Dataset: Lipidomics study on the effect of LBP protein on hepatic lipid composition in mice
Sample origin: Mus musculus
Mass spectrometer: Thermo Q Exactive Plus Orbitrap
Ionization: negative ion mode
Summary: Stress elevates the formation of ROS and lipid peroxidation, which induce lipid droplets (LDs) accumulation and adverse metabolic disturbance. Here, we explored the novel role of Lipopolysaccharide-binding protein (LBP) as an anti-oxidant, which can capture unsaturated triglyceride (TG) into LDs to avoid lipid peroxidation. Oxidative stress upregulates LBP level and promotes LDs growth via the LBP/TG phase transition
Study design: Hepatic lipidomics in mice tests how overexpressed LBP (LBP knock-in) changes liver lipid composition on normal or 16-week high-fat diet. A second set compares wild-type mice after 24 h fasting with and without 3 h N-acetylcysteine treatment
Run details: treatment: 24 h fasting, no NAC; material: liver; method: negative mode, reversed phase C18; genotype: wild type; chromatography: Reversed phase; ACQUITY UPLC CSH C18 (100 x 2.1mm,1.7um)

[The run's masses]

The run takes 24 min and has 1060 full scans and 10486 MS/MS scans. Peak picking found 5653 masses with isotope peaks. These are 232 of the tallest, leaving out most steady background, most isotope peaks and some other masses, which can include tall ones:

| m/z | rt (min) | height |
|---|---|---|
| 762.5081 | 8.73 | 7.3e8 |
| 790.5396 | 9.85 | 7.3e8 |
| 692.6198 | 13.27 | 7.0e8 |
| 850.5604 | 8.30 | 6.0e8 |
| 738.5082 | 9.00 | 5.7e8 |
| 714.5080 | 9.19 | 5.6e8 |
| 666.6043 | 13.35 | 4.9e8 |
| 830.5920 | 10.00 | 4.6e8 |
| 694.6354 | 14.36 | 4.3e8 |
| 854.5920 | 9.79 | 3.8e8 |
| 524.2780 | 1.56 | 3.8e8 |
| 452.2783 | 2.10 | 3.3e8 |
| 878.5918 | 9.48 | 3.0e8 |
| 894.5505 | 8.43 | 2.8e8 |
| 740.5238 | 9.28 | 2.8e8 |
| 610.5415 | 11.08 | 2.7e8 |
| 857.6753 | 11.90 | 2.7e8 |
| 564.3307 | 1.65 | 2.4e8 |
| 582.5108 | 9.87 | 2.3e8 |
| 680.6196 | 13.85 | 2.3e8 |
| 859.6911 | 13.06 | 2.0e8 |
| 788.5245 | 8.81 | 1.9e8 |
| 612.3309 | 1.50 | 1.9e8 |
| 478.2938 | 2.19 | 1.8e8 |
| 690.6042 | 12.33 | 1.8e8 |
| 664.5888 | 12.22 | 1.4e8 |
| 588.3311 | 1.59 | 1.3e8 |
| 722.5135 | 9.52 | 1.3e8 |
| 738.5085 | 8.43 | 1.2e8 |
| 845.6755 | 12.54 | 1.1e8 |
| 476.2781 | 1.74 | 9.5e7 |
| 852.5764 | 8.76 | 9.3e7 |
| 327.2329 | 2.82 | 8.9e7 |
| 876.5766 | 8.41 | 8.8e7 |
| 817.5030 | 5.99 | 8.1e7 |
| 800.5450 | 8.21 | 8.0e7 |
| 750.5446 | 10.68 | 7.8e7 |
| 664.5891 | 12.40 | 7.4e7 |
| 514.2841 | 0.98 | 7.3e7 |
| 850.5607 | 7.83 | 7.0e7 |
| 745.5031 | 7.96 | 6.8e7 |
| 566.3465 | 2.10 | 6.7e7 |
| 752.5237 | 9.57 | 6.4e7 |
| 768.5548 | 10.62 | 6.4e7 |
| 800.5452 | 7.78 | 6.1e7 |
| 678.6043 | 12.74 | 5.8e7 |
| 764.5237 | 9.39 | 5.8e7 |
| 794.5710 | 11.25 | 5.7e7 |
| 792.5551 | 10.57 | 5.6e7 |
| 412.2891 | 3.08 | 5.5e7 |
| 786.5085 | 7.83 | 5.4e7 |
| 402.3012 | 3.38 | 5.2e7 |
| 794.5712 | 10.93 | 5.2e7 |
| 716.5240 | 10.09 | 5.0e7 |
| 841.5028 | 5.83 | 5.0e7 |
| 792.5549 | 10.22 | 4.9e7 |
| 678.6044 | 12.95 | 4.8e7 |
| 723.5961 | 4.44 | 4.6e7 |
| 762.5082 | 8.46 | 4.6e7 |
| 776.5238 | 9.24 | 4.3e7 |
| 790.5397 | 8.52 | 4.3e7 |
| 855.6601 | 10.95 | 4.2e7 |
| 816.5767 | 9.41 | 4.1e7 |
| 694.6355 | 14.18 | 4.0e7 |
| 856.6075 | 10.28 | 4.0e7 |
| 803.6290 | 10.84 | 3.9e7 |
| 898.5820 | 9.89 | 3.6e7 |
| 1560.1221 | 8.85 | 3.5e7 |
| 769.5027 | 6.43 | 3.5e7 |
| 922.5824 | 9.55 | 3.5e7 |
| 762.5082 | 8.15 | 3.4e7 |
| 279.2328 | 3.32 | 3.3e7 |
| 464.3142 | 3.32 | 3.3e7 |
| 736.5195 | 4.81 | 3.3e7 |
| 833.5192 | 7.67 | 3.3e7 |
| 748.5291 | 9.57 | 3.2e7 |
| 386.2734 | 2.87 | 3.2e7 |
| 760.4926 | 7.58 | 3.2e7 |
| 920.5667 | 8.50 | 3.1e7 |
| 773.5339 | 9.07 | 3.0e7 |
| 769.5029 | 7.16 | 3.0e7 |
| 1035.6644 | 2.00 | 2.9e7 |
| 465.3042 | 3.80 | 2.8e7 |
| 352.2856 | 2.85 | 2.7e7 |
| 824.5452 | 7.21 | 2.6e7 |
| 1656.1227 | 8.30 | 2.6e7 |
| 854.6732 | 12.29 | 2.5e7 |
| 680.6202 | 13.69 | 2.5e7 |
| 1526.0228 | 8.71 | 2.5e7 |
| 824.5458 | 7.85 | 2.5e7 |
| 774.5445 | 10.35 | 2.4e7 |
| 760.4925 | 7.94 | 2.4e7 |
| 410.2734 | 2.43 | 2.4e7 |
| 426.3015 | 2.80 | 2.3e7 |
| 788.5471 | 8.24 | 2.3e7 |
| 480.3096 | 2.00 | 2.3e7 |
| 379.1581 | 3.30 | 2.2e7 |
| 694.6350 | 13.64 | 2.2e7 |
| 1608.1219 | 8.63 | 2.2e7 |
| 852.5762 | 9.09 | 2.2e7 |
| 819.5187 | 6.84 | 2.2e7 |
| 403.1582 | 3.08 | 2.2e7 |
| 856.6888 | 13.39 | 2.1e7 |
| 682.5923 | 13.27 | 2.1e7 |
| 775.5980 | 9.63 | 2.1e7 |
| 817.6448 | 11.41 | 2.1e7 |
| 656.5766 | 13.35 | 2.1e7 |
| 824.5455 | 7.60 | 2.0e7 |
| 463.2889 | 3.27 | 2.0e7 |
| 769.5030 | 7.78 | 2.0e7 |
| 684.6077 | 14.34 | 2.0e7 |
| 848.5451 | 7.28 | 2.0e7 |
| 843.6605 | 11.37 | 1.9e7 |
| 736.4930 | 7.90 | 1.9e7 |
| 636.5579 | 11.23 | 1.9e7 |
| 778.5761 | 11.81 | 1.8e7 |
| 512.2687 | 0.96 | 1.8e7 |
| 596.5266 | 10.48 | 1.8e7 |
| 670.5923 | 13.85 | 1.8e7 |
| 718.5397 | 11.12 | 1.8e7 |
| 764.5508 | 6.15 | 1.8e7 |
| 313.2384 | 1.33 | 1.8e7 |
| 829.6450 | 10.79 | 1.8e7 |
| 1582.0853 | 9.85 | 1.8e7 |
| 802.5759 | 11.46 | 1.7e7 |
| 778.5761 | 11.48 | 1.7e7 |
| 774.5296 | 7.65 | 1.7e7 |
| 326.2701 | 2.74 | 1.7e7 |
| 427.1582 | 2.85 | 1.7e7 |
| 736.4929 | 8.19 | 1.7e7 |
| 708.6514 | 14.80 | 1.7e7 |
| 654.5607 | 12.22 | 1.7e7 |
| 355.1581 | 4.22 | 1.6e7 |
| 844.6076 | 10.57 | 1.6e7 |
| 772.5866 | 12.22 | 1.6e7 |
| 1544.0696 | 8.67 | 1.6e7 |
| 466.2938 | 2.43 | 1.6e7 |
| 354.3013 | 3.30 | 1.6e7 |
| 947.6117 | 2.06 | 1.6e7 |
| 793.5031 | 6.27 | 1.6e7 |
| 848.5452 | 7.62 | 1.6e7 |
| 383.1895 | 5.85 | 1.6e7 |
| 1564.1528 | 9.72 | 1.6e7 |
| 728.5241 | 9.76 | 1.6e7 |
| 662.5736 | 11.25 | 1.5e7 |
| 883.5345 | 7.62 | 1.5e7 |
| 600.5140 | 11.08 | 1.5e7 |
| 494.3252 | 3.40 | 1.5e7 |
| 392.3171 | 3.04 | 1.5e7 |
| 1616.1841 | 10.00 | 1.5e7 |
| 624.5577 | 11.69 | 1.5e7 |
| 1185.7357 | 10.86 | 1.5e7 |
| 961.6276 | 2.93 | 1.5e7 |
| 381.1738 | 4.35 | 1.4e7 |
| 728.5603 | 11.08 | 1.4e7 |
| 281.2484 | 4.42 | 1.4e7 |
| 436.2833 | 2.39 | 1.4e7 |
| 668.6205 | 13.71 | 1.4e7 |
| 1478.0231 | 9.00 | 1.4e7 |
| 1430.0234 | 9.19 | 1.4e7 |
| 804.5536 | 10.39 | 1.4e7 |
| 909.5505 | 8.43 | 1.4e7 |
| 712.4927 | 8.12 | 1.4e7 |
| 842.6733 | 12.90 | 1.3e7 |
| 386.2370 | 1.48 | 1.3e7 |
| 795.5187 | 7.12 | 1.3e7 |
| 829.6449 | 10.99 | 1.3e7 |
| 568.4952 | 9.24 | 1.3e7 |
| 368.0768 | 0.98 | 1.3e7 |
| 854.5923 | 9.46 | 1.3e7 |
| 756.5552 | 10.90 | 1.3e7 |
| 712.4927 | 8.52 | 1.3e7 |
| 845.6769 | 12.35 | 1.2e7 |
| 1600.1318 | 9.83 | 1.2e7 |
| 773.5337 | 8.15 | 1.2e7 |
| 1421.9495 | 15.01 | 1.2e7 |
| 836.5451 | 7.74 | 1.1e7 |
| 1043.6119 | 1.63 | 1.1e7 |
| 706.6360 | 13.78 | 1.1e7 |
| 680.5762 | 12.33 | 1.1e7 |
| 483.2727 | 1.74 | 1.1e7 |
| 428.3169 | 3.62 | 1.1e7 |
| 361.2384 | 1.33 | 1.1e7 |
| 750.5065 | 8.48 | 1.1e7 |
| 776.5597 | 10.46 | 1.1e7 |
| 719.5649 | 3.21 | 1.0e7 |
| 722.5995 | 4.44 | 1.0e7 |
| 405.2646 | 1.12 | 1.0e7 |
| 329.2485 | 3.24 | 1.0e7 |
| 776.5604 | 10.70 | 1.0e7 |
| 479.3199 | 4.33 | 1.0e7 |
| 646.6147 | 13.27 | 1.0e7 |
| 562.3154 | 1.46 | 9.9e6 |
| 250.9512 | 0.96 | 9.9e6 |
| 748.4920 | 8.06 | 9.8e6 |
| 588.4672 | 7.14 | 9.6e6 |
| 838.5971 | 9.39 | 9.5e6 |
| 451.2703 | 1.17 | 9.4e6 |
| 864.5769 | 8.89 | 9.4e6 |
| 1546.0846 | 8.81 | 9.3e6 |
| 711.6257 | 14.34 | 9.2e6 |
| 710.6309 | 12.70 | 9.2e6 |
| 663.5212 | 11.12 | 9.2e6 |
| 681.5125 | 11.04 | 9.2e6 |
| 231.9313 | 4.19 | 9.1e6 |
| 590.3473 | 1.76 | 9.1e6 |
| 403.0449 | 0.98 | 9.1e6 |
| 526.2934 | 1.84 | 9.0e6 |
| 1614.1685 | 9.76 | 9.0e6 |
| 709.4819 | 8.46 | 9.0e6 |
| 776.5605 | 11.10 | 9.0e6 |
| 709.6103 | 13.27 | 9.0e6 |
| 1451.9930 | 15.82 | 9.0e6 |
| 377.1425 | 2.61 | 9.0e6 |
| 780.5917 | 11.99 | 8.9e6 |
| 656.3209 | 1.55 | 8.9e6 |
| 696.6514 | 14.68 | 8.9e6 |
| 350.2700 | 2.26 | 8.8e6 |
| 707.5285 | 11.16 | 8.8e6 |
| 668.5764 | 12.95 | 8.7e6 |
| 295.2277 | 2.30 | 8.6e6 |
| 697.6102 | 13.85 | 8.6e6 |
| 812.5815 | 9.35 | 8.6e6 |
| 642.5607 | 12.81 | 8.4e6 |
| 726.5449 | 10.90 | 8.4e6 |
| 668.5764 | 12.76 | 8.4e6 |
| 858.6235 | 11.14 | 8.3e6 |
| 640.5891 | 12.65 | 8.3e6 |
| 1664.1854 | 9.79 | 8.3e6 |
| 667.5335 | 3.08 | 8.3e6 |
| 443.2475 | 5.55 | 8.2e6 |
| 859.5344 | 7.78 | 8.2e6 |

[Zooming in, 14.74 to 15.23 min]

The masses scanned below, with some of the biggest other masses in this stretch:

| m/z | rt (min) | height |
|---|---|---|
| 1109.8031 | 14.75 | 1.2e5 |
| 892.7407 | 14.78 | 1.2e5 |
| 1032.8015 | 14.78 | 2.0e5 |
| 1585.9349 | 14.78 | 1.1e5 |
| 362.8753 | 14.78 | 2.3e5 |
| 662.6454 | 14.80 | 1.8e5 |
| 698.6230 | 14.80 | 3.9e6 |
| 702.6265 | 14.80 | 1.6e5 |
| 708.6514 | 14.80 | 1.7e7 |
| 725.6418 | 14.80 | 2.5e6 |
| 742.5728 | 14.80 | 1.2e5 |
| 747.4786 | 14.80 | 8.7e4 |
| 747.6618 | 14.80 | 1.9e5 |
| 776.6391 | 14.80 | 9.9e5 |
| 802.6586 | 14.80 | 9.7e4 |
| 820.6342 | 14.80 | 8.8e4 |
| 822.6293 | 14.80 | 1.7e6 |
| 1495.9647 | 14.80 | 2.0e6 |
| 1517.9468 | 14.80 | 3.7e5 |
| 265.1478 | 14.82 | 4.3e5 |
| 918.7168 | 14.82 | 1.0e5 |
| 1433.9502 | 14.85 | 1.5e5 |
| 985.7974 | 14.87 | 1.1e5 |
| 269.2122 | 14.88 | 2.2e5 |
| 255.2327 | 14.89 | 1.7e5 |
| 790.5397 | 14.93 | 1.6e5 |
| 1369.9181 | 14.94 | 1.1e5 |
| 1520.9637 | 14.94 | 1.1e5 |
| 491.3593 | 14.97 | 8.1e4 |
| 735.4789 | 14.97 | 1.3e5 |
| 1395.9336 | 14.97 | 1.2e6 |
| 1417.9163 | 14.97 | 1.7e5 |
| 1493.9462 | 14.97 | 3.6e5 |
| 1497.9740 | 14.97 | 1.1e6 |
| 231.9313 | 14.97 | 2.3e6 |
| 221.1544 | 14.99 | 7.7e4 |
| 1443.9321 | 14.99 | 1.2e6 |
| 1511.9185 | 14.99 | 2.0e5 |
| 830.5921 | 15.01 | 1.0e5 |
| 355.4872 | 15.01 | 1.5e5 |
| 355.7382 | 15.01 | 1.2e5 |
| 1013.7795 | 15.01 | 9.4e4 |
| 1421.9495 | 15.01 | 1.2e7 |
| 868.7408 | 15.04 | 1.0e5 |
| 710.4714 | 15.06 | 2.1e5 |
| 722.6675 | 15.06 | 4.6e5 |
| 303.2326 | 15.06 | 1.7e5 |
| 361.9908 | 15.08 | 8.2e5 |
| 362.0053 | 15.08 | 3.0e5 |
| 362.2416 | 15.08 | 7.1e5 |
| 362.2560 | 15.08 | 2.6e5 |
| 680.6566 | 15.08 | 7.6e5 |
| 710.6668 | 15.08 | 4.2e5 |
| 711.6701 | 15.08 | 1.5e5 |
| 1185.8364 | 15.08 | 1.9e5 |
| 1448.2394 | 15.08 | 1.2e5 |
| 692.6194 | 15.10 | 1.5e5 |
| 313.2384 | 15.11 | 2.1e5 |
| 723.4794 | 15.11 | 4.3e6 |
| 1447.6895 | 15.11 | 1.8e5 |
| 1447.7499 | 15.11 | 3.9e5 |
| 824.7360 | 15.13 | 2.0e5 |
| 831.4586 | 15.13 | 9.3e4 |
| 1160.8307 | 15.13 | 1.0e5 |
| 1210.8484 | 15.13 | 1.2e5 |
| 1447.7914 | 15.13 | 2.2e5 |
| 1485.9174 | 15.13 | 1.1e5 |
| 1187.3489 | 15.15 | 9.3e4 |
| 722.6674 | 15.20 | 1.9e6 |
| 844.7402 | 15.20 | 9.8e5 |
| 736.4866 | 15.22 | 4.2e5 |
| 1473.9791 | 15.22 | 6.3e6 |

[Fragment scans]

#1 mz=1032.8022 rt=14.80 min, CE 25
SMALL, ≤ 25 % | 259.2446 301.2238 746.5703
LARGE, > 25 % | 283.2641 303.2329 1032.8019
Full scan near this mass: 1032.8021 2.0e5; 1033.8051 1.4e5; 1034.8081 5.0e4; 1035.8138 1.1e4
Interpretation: C61H111NO9P-; most likely C61H112NO9P as [M-H]-. No structure assigned. Likely class: Glycerophospholipids.
Peak formulas, by exact mass: 283.2641 = C18H35O2-; 303.2329 = C20H31O2-; 746.5703 = C41H81NO8P-; 1032.8019 = precursor

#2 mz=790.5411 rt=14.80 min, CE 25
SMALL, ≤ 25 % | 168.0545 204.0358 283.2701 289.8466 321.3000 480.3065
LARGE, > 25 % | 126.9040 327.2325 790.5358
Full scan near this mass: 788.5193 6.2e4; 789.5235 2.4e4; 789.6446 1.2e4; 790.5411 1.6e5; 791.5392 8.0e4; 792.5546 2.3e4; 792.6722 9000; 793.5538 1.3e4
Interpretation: The ion is C45H77NO8P-. Some main peaks are unassigned, so the spectrum may be mixed.

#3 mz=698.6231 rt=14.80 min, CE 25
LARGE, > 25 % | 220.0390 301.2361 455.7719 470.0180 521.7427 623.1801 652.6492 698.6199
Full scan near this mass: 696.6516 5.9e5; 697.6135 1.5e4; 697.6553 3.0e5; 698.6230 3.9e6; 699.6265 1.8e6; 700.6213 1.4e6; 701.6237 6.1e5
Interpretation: Best ion formula, uncertain: C43H85ClNO3-. This ion alone may not settle the call. Some main peaks are unassigned, so the spectrum may be mixed.

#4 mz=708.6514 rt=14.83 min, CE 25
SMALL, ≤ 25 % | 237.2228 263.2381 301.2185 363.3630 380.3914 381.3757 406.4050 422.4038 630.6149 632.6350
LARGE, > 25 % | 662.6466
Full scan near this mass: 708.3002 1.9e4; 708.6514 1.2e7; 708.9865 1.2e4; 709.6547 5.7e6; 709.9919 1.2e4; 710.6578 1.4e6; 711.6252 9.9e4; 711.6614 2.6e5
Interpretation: Appears at about the same time as scan 3, and the two masses fit one molecule, C43H85NO3, as [M+Cl]- there and [M+HCOO]- here. The ion is then C44H86NO5-.
Peak formulas, by exact mass: 406.4050 = C27H52NO-; 632.6350 = C42H82NO2- (loss of C2H4O3); 662.6466 = C43H84NO3- (loss of CH2O2)

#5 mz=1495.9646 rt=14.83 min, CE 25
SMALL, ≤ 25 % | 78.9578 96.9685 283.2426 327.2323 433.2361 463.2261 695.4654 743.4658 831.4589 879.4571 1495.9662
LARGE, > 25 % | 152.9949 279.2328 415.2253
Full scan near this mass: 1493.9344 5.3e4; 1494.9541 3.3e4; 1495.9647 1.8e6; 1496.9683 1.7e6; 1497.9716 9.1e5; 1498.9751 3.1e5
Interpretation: C85H141O17P2-; most likely C85H142O17P2 as [M-H]-. No structure assigned. Likely class: Glycerophospholipids.
Peak formulas, by exact mass: 152.9949 = C3H6O5P-; 279.2328 = C18H31O2-; 327.2323 = C22H31O2-; 415.2253 = C21H36O6P-; 433.2361 = C21H38O7P-; 1495.9662 = precursor

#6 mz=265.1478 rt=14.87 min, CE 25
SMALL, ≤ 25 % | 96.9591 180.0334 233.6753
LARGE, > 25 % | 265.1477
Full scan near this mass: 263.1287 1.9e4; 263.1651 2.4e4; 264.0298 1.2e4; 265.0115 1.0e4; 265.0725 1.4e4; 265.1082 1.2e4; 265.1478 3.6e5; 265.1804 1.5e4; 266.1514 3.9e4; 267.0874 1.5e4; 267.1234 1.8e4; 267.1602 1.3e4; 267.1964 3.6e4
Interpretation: Reads as inorganic or metal-containing ion. A better scan would help confirm this.

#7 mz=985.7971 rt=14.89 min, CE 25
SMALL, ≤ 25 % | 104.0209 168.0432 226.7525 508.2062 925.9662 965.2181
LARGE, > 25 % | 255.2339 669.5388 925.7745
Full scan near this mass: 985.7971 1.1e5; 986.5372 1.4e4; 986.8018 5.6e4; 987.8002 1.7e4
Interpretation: C56H110N2O9P-; most likely C55H109N2O7P as [M+HCOO]-. No structure assigned. Likely class: Sphingolipids.
Peak formulas, by exact mass: 168.0432 = C4H11NO4P-; 925.7745 = C54H106N2O7P- (loss of C2H4O2)
Candidates for C55H109N2O7P [M+HCOO]-, with the chance of each: CCCCCCCCCCCC=CC(OC(=O)CCCCCCCCCCCCCCC)C(COP(=O)([O-])OCC[N+](C)(C)C)NC(=O)CCCCCCCCCCCCCCCCC (9%); CCCCCCCCCCCCCC=CC(OC(=O)CCCCCCCCCCCCCCC)C(COP(=O)([O-])OCC[N+](C)(C)C)NC(=O)CCCCCCCCCCCCCCC (9%); other (82%)

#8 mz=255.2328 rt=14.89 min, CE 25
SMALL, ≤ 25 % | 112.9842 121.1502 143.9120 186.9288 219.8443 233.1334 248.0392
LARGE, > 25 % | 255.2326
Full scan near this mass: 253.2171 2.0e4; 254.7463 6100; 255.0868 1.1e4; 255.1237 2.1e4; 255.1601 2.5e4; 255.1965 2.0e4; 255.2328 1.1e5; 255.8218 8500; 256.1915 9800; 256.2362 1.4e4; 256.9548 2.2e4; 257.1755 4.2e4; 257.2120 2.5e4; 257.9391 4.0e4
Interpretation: The ion is C16H31O2-. May be an in-source fragment.

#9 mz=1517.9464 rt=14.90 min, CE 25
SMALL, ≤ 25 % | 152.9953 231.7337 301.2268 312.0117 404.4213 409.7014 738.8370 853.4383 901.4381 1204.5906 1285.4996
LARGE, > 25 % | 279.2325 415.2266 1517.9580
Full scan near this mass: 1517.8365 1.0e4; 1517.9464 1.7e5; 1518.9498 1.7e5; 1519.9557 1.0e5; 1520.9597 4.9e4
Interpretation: Appears at about the same time as scan 5, and together they fit one molecule, C85H142O17P2, as [M-H]- there and [M+Na-2H]- here. Tentatively the lipid CL 76:12 (C85H142O17P2, [M+Na-2H]-). This ion alone may not settle the call.
Peak formulas, by exact mass: 279.2325 = C18H31O2-; 415.2266 = C28H31O3-; 1517.9580 = precursor

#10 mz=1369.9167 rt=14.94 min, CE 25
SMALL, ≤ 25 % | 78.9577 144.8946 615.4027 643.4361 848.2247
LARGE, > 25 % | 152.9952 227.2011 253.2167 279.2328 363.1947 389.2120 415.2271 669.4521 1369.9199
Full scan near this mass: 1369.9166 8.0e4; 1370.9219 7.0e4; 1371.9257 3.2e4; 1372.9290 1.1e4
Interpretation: Best ion formula, uncertain: C75H135O17P2-. Likely class: Glycerophospholipids.
Peak formulas, by exact mass: 152.9952 = C3H6O5P-; 227.2011 = C14H27O2-; 253.2167 = C16H29O2-; 279.2328 = C18H31O2-; 363.1947 = C17H32O6P-; 389.2120 = C26H29O3-; 415.2271 = C28H31O3-; 1369.9199 = precursor

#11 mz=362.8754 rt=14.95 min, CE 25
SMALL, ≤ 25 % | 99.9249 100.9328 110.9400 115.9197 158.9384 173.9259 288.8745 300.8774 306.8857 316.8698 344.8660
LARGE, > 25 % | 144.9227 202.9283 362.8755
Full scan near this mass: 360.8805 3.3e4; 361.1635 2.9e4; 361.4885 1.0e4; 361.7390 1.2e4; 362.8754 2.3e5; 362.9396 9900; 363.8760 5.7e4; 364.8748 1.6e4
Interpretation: Reads as inorganic or metal-containing ion.

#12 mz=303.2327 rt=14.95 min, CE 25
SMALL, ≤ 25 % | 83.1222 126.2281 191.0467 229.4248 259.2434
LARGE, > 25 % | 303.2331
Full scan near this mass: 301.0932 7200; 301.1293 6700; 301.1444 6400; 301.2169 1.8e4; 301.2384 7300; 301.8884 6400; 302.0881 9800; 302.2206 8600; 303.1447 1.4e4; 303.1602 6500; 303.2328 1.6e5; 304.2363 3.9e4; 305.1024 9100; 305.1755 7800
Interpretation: Best ion formula, uncertain: C20H31O2-. A better scan would help confirm this.

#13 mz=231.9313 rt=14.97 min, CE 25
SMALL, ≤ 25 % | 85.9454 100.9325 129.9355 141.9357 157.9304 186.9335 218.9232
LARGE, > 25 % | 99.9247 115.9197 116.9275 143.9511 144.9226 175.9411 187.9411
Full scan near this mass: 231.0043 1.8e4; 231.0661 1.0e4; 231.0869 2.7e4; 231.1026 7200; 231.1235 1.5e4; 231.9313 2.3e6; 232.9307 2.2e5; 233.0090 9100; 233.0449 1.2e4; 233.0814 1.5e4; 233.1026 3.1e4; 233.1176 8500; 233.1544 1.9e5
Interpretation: Reads as inorganic or metal-containing ion.

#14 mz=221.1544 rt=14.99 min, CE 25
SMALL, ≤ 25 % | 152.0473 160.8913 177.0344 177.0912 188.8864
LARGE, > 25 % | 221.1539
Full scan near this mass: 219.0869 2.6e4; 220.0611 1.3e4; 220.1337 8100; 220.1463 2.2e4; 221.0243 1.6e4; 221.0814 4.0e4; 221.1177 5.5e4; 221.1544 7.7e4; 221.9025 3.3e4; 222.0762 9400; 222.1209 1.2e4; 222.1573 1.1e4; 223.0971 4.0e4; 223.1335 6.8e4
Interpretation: The ion is C14H21O2-. May be an in-source fragment. The spectrum may be mixed.

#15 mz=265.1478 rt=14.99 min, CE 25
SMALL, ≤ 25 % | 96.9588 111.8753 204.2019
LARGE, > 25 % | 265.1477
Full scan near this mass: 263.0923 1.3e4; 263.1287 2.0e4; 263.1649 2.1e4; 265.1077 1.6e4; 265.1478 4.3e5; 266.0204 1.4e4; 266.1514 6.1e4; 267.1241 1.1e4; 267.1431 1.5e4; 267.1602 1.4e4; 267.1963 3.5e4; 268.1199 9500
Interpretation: Best ion formula, uncertain: C12H25O4S-.

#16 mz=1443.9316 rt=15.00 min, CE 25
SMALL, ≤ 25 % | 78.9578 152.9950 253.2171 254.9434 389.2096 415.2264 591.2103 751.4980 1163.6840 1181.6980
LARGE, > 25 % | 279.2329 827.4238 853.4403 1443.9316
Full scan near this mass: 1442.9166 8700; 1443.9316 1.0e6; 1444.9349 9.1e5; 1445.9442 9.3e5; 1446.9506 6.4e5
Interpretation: Best ion formula, uncertain: C79H138NaO17P2-. Likely class: Glycerophospholipids. This ion alone may not settle the call.
Peak formulas, by exact mass: 253.2171 = C16H29O2-; 279.2329 = C18H31O2-; 415.2264 = C28H31O3-; 1181.6980 = C61H108NaO16P2-; 1443.9316 = precursor

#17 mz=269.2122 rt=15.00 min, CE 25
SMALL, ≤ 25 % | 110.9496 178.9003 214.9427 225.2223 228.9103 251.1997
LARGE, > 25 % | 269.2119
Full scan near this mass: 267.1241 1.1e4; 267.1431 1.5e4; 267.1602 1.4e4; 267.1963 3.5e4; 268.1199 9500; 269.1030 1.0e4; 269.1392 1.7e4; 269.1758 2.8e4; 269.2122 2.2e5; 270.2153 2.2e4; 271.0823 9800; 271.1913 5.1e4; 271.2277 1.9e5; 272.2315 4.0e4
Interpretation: Best ion formula, uncertain: C16H29O3-.

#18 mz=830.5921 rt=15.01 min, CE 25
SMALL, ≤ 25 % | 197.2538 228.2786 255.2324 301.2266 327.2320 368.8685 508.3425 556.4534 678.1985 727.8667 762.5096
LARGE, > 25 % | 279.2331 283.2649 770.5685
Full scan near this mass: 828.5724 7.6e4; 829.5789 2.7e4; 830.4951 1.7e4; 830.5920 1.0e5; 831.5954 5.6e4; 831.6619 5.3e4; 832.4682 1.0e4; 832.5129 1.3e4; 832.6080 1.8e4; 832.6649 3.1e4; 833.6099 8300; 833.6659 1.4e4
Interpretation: Lipid: PC 18:0_18:2 (C44H84NO8P, [M+HCOO]-).
Peak formulas, by exact mass: 255.2324 = C16H31O2-; 279.2331 = C18H31O2-; 283.2649 = C18H35O2-; 327.2320 = C22H31O2-; 770.5685 = C43H81NO8P- (loss of C2H4O2)

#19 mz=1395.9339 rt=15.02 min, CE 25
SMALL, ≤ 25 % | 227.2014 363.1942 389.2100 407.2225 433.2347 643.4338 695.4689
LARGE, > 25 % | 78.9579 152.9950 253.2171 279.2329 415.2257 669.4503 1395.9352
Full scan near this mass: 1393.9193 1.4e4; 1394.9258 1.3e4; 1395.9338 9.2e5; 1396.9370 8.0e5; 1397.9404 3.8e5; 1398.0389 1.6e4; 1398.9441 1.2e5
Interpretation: Best ion formula, uncertain: C77H137O17P2-.
Peak formulas, by exact mass: 152.9950 = C3H6O5P-; 227.2014 = C14H27O2-; 253.2171 = C16H29O2-; 279.2329 = C18H31O2-; 363.1942 = C17H32O6P-; 389.2100 = C19H34O6P-; 407.2225 = C26H31O4-; 415.2257 = C21H36O6P-; 433.2347 = C21H38O7P-; 1395.9352 = precursor

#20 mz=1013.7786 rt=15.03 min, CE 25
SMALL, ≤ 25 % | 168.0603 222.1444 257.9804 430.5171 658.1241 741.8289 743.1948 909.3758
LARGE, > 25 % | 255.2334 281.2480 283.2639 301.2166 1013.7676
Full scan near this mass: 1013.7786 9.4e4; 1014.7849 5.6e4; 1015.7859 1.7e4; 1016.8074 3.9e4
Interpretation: C58H110O11P-; most likely C58H111O11P as [M-H]-. No structure assigned. Likely class: Glycerophospholipids.
Peak formulas, by exact mass: 255.2334 = C16H31O2-; 281.2480 = C18H33O2-; 283.2639 = C18H35O2-; 301.2166 = C20H29O2-; 1013.7676 = precursor
Candidates for C58H111O11P [M-H]-, with the chance of each: CCCCCCCCC=CCCCCCCCC(=O)OC(COC(=O)CCCCCCCCCCCCCCC)COP(=O)(O)OCC(CO)OC(=O)CCCCCCCCCCCCCCCCC (18%); CCCCCCCCC=CCCCCCCCC(=O)OC(COC(=O)CCCCCCCCCCCCCCCCC)COP(=O)(O)OCC(CO)OC(=O)CCCCCCCCCCCCCCC (17%); other (65%)

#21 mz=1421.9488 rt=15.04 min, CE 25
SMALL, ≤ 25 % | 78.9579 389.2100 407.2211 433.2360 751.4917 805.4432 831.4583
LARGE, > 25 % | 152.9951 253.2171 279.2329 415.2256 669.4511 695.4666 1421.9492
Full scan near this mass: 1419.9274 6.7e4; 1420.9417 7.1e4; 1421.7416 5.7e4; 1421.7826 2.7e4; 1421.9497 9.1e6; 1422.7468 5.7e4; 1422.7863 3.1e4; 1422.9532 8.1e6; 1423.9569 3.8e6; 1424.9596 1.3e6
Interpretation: C79H139O17P2-; most likely C79H140O17P2 as [M-H]-. No structure assigned. Likely class: Glycerophospholipids.
Peak formulas, by exact mass: 152.9951 = C3H6O5P-; 253.2171 = C16H29O2-; 279.2329 = C18H31O2-; 389.2100 = C19H34O6P-; 407.2211 = C19H36O7P-; 415.2256 = C21H36O6P-; 433.2360 = C21H38O7P-; 1421.9492 = precursor

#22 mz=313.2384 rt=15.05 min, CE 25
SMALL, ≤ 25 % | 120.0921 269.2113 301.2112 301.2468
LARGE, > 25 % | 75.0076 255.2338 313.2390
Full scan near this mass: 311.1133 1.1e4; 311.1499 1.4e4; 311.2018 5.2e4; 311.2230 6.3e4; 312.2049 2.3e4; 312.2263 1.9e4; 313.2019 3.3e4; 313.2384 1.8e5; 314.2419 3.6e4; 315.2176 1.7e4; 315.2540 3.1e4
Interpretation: C18H33O4-; most likely C18H34O4 as [M-H]-. No structure assigned.

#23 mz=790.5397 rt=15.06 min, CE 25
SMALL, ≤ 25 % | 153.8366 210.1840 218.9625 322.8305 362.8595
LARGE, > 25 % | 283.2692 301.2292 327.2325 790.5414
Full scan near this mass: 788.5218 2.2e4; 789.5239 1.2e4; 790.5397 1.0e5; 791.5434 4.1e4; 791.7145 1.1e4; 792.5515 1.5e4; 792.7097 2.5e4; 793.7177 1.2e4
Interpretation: C45H77NO8P-; most likely C45H78NO8P as [M-H]-. No structure assigned. Likely class: Glycerophospholipids.
Peak formulas, by exact mass: 327.2325 = C22H31O2-; 790.5414 = precursor

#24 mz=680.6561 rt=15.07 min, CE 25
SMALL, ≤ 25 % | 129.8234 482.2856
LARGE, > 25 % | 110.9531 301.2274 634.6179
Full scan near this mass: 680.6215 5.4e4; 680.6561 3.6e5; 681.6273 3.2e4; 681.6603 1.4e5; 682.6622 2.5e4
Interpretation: Best ion formula, uncertain: C43H86NO4-.

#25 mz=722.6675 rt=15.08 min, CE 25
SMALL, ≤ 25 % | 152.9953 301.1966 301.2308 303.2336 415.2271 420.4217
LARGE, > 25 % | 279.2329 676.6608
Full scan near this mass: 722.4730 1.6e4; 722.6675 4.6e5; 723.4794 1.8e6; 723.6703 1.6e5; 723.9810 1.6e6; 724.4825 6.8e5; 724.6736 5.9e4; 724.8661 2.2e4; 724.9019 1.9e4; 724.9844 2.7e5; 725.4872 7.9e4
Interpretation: The ion is C45H88NO5-. Likely class: Sphingolipids.
Peak formulas, by exact mass: 279.2329 = C18H31O2-; 303.2336 = C20H31O2-; 420.4217 = C28H54NO-; 676.6608 = C44H86NO3- (loss of CH2O2)

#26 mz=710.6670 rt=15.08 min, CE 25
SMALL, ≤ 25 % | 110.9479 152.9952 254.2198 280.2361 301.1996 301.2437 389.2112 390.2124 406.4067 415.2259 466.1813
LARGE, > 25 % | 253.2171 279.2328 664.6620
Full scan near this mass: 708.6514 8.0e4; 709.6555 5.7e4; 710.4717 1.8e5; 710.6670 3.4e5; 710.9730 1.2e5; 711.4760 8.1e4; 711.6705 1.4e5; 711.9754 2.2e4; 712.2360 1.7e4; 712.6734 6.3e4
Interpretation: The ion is C44H88NO5-. Likely class: Sphingolipids.
Peak formulas, by exact mass: 253.2171 = C16H29O2-; 279.2328 = C18H31O2-; 664.6620 = C43H86NO3- (loss of CH2O2)

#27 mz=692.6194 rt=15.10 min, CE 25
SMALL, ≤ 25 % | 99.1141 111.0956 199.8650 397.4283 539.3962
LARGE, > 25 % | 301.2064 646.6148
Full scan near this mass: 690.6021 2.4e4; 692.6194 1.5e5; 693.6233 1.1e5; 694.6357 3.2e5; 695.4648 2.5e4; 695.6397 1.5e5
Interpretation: Best ion formula, uncertain: C43H82NO5-.
Peak formulas, by exact mass: 646.6148 = C42H80NO3- (loss of CH2O2)

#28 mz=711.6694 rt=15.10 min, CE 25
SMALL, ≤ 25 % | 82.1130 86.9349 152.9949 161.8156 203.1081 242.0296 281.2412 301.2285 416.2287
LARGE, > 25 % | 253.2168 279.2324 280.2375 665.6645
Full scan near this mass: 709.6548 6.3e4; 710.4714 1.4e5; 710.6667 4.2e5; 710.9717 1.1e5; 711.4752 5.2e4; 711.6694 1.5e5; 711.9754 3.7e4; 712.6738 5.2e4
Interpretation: The ion is C44H88NO5-. What was isolated is the M+1 isotope of that ion.

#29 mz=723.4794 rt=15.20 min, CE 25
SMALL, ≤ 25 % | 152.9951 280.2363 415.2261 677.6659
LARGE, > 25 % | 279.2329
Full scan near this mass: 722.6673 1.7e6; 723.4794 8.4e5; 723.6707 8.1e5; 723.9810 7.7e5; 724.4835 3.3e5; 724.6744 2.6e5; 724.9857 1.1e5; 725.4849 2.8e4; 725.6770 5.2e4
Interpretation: Reads as multiply charged ion. This ion alone may not settle the call.

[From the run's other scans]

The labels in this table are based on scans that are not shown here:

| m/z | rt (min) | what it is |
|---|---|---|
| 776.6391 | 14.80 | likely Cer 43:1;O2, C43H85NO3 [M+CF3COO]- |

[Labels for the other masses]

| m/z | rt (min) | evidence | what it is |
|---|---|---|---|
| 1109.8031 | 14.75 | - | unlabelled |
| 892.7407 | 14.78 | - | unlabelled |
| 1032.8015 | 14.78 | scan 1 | probably C61H112NO9P [M-H]- |
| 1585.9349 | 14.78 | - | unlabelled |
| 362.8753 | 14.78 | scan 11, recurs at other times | probably an inorganic or metal-containing ion (perhaps background, or a peak's tail) |
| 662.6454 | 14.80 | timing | probably [M-H]- of the molecule that gives 776.6391 (likely Cer 43:1;O2) |
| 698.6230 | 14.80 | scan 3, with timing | probably [M+Cl]- of the molecule that gives 776.6391 (likely Cer 43:1;O2) |
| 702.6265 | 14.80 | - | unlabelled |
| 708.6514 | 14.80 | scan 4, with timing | probably [M+HCOO]- of the molecule that gives 776.6391 (likely Cer 43:1;O2) |
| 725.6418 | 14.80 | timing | probably [M+NO3]- of the molecule that gives 776.6391 (likely Cer 43:1;O2) |
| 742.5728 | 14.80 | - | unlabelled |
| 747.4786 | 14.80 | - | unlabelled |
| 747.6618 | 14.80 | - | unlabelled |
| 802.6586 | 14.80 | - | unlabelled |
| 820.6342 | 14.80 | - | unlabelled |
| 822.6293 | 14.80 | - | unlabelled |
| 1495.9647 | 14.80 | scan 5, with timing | probably [M-H]- of the molecule that gives 1517.9468 (tentatively CL 76:12) |
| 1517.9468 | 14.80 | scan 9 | tentatively CL 76:12, C85H142O17P2 [M+Na-2H]- |
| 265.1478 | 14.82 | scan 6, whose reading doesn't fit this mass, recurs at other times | unlabelled (perhaps background, or a peak's tail) |
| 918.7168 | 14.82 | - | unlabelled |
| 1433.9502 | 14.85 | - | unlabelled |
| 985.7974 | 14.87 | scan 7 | probably C55H109N2O7P [M+HCOO]- |
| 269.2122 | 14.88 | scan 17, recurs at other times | tentatively C16H29O3- (perhaps background, or a peak's tail) |
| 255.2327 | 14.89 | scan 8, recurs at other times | probably C16H31O2- (perhaps background, or a peak's tail) |
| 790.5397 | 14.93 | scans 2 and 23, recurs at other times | probably C45H78NO8P [M-H]- (perhaps background, or a peak's tail) |
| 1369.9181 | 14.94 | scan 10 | tentatively C75H135O17P2- |
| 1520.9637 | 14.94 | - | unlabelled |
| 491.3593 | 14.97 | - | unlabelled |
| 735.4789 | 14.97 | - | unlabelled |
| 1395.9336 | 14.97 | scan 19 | tentatively C77H137O17P2- |
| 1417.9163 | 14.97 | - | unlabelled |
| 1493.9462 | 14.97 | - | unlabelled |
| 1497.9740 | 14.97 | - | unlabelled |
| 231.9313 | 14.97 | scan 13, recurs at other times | probably an inorganic or metal-containing ion (perhaps background, or a peak's tail) |
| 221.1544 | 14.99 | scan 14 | probably C14H21O2- (the spectrum may be mixed) |
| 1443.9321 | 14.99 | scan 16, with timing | probably [M+Na-2H]- of the molecule that gives 1421.9495 (C79H140O17P2) |
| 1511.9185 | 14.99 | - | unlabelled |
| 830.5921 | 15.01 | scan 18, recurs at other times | PC 18:0_18:2, C44H84NO8P [M+HCOO]- (perhaps background, or a peak's tail) |
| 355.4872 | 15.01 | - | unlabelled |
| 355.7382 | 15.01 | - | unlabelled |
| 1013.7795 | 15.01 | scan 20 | probably C58H111O11P [M-H]- |
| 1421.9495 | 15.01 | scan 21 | probably C79H140O17P2 [M-H]- |
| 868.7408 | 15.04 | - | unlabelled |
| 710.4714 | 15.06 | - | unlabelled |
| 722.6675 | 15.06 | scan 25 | C45H88NO5- |
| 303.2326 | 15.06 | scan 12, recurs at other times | tentatively C20H31O2- (perhaps background, or a peak's tail) |
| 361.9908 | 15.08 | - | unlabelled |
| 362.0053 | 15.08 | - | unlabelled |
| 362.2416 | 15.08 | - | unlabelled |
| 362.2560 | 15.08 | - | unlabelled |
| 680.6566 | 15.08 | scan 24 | tentatively C43H86NO4- |
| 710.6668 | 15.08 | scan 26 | C44H88NO5- |
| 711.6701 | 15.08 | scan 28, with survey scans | probably an isotope peak of 710.6668 |
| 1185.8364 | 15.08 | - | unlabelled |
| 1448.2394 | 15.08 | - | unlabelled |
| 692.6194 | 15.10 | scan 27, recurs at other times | tentatively C43H82NO5- (perhaps background, or a peak's tail) |
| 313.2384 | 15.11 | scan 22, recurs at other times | probably C18H34O4 [M-H]- (perhaps background, or a peak's tail) |
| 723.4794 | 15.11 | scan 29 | probably a multiply charged ion |
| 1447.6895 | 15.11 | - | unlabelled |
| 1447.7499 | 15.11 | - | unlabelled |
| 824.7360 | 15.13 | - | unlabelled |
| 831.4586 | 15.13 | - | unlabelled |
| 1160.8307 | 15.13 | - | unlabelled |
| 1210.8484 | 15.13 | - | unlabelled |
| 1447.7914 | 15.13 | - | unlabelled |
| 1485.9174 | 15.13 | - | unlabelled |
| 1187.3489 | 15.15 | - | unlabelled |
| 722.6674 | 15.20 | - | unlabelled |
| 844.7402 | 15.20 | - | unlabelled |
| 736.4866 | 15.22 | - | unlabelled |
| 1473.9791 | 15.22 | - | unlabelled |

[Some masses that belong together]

- At 14.80 min, 5 masses probably come from one molecule, likely Cer 43:1;O2 (C43H85NO3): 776.6391 [M+CF3COO]-, 662.6454 [M-H]-, 708.6514 [M+HCOO]-, 698.6230 [M+Cl]- and 725.6418 [M+NO3]-.
- At 14.80 min, 2 masses probably come from one molecule, tentatively CL 76:12 (C85H142O17P2): 1517.9468 [M+Na-2H]- and 1495.9647 [M-H]-.
- At 15.01 min, 2 masses probably come from one molecule, C79H140O17P2: 1421.9495 [M-H]- and 1443.9321 [M+Na-2H]-.